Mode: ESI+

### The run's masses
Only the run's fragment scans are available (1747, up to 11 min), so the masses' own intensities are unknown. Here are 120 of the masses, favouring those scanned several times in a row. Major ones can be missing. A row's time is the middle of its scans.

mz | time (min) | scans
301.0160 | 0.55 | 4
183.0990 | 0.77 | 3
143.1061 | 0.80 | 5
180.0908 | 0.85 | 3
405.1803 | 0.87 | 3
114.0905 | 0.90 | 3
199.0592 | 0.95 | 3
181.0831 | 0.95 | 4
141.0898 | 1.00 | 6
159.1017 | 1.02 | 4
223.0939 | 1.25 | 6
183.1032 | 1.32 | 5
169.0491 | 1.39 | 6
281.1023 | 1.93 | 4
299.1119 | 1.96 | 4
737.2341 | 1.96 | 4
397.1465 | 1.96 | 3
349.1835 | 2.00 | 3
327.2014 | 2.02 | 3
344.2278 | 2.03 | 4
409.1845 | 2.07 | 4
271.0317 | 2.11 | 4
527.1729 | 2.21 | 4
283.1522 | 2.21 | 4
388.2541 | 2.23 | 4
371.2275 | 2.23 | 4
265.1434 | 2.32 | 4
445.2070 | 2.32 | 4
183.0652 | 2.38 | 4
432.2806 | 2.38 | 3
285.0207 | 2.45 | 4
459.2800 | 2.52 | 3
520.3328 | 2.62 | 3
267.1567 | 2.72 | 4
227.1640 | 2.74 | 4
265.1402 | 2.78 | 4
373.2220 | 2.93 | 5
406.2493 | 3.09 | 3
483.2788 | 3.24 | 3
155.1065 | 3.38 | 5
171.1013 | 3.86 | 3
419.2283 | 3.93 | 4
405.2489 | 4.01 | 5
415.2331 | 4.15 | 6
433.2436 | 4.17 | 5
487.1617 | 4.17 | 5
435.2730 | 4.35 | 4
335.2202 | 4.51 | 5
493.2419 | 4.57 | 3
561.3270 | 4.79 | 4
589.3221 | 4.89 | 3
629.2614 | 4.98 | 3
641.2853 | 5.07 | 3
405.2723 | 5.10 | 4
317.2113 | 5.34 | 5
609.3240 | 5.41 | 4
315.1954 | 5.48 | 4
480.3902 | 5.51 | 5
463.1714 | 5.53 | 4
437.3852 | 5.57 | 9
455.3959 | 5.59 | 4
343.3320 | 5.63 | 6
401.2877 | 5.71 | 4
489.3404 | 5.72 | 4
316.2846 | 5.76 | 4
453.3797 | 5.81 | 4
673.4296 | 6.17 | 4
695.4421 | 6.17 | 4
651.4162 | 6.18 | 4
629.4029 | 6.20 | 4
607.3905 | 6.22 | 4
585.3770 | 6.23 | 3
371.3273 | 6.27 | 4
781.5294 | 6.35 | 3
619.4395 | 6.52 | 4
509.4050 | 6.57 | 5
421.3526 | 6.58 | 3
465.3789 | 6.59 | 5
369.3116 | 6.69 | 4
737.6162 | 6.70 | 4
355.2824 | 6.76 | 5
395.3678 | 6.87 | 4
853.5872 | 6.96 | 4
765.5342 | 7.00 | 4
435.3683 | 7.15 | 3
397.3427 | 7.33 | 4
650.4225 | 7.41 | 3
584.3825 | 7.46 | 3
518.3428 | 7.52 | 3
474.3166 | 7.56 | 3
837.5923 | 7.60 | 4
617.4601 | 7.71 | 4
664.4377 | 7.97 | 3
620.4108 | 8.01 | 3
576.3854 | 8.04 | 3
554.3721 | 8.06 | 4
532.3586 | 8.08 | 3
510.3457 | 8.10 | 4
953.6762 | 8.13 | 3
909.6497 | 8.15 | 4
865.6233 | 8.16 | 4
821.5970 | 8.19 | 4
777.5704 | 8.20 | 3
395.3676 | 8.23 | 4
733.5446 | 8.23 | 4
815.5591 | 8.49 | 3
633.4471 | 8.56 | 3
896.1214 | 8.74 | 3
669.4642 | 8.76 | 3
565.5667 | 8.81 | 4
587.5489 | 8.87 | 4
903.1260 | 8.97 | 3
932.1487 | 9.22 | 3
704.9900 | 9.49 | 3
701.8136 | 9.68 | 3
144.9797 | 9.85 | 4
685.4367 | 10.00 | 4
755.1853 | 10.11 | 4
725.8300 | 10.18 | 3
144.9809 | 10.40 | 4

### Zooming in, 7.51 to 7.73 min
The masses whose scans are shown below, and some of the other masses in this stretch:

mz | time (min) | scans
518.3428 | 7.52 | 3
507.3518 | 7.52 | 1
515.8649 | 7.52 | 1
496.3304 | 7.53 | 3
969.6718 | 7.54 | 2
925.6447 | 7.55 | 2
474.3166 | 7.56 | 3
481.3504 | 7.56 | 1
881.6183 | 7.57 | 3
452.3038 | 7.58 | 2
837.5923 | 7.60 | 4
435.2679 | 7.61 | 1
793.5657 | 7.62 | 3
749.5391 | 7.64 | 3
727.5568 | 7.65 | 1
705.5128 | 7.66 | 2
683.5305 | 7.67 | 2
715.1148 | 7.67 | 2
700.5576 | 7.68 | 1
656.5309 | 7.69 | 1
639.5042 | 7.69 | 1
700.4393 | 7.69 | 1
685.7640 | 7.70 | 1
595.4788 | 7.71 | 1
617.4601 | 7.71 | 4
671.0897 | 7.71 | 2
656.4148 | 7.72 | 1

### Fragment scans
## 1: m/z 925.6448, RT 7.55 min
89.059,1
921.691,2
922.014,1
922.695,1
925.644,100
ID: Ion formula probably C46H94NaO16+. This ion alone may not settle the call.

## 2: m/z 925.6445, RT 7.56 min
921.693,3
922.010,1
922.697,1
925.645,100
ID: Ion formula probably C46H94NaO16+. This ion alone may not settle the call.

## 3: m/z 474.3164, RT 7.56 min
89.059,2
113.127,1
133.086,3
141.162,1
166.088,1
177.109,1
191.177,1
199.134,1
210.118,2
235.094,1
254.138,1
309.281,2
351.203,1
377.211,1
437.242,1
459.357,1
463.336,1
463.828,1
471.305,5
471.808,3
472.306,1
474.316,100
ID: Low-mass fragments fit 133.086 C6H13O3+, 89.059 C4H9O2+.

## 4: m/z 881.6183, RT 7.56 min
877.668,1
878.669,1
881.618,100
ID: Ion formula probably C44H90NaO15+. This ion alone may not settle the call.

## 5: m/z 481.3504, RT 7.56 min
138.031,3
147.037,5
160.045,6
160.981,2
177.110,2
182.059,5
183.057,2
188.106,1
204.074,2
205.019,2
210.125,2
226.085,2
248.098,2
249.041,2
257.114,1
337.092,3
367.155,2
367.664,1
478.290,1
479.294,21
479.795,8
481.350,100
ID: Ion formula C26H50NaO6+; adduct and structure open. This ion alone may not settle the call.

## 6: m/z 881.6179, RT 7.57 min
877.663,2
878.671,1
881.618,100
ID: Ion formula C44H90NaO15+; adduct and structure open. This ion alone may not settle the call.

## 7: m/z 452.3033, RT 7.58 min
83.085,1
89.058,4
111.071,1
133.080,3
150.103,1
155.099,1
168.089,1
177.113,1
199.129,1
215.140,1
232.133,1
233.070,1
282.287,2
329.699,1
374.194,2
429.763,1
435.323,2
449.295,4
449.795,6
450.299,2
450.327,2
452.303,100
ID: Low-mass fragments fit 83.085 C6H11+.

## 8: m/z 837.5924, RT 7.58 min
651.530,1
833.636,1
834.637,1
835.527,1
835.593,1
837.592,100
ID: Ion formula probably C42H86NaO14+. This ion alone may not settle the call.

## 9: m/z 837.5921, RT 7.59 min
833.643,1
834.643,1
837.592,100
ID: Ion formula probably C42H86NaO14+. This ion alone may not settle the call.

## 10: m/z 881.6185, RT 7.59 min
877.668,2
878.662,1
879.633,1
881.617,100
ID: Ion formula probably C44H90NaO15+. This ion alone may not settle the call.

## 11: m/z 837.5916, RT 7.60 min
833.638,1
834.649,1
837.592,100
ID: Ion formula probably C42H86NaO14+. This ion alone may not settle the call.

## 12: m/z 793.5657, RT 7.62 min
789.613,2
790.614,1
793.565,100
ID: Ion formula probably C40H82NaO13+. This ion alone may not settle the call.

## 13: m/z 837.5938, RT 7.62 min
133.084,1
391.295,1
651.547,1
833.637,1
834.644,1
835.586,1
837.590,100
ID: Ion formula probably C42H86NaO14+. This ion alone may not settle the call.

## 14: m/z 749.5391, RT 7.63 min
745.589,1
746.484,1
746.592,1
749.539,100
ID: Ion formula probably C38H78NaO12+. This ion alone may not settle the call.

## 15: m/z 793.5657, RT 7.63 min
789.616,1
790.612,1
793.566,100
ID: Ion formula probably C40H82NaO13+. This ion alone may not settle the call.

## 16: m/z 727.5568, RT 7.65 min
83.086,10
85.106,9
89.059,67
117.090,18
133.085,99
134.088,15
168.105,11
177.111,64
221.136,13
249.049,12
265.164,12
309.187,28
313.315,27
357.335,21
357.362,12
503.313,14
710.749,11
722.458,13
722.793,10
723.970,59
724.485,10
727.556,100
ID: Likely formula C38H78O12 ([M+H]+, ion C38H79O12+).
Structure candidates for C38H78O12 [M+H]+, most likely first: CCCCCCCCCCCCCCCCOCCOCCOCCOCCOCCOCCOCCOCCOCCOCCOCCO 38%; not listed 62%
Assigned peaks: 727.556: C38H79O12+ precursor; 357.335: C22H45O3+; 265.164: C12H25O6+; 221.136: C10H21O5+; 177.111: C8H17O4+; 133.085: C6H13O3+; 117.090: C6H13O2+; 89.059: C4H9O2+

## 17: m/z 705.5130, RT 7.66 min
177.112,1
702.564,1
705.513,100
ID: Ion formula probably C36H74NaO11+. This ion alone may not settle the call.

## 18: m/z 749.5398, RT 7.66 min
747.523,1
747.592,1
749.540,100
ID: Elutes with scan 16, and together they fit one molecule, C38H78O12, as [M+H]+ there and [M+Na]+ here. The ion is then C38H78NaO12+.

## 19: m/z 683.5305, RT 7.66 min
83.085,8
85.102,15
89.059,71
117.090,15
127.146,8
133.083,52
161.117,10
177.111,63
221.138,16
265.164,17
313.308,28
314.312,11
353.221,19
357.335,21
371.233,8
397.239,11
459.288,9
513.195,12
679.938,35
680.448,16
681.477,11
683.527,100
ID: Ion formula probably C36H75O11+. This scan alone may not settle the call.
Structure candidates for C36H74O11 [M+H]+, most likely first: CCCCCCCCCCCCCCCCOCCOCCOCCOCCOCCOCCOCCOCCOCCOCCO 24%; not listed 76%
Assigned peaks: 683.527: C36H75O11+ precursor; 357.335: C22H45O3+; 313.308: C20H41O2+; 265.164: C12H25O6+; 221.138: C10H21O5+; 177.111: C8H17O4+; 161.117: C8H17O3+; 117.090: C6H13O2+; 89.059: C4H9O2+; 85.102: C6H13+; 83.085: C6H11+

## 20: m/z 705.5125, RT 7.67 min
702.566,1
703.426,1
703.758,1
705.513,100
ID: Ion formula probably C36H74NaO11+. This ion alone may not settle the call.

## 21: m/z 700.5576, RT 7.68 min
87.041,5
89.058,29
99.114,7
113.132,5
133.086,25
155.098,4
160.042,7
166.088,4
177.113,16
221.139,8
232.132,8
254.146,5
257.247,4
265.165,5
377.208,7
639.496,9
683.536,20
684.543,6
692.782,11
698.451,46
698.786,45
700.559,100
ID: Ion formula probably C36H78NO11+. This scan alone may not settle the call.

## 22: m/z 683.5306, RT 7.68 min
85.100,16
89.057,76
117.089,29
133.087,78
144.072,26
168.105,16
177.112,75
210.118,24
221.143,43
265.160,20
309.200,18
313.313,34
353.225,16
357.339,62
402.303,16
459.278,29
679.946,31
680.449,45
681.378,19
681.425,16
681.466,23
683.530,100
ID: Ion formula probably C36H75O11+. This scan alone may not settle the call.

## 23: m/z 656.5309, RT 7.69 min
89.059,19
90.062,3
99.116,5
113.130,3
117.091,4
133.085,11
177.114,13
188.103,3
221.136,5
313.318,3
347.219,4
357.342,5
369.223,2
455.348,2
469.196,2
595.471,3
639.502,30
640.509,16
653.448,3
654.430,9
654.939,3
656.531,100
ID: Ion formula C34H74NO10+; adduct and structure open. Class: Organooxygen compounds.
Assigned peaks: 656.531: C34H74NO10+ precursor; 639.502: C34H71O10+ (NH3 lost); 347.219: C21H31O4+; 117.091: C6H13O2+; 99.116: C7H15+

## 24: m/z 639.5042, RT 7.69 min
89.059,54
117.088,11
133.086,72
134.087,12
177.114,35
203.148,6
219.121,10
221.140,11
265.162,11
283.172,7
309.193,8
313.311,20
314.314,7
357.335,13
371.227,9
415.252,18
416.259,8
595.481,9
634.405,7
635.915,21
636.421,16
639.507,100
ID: Low-mass fragments fit 133.086 C6H13O3+, 89.059 C4H9O2+.

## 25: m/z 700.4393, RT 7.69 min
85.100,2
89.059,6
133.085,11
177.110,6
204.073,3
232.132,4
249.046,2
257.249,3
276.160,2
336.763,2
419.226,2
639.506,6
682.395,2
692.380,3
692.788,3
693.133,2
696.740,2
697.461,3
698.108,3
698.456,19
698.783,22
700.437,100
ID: Low-mass fragments fit 133.085 C6H13O3+, 89.059 C4H9O2+.

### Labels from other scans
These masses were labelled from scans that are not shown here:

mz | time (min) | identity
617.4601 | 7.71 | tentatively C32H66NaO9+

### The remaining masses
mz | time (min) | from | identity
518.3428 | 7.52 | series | probably an ethoxylated polymer, one of a series with steps of C2H4O
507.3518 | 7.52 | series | probably an ethoxylated polymer, one of a series with steps of C2H4O
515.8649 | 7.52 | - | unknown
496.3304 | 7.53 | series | probably an ethoxylated polymer, one of a series with steps of C2H4O
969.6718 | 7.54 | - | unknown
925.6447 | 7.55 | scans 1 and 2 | tentatively C46H94NaO16+
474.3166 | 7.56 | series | probably an ethoxylated polymer, one of a series with steps of C2H4O
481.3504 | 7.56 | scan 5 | probably C26H50NaO6+
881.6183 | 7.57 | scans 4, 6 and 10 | tentatively C44H90NaO15+
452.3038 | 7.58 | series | probably an ethoxylated polymer, one of a series with steps of C2H4O
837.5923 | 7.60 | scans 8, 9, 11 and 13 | tentatively C42H86NaO14+
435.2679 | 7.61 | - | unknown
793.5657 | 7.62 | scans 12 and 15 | tentatively C40H82NaO13+
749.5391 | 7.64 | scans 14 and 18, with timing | probably [M+Na]+ of the molecule that gives 727.5568 (C38H78O12)
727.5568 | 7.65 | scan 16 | probably C38H78O12 [M+H]+
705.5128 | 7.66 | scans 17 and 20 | tentatively C36H74NaO11+
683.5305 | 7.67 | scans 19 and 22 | tentatively C36H75O11+
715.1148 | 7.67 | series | probably an ethoxylated polymer, one of a series with steps of C2H4O
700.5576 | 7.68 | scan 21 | tentatively C36H78NO11+
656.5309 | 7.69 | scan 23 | C34H74NO10+
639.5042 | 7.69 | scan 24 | unknown
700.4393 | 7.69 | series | probably an ethoxylated polymer, one of a series with steps of C2H4O
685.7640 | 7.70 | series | probably an ethoxylated polymer, one of a series with steps of C2H4O
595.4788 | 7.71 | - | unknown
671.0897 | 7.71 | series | probably an ethoxylated polymer, one of a series with steps of C2H4O
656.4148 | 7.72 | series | probably an ethoxylated polymer, one of a series with steps of C2H4O

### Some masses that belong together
- At 7.65 min, 2 masses probably come from one molecule, C38H78O12: 727.5568 [M+H]+ and 749.5391 [M+Na]+.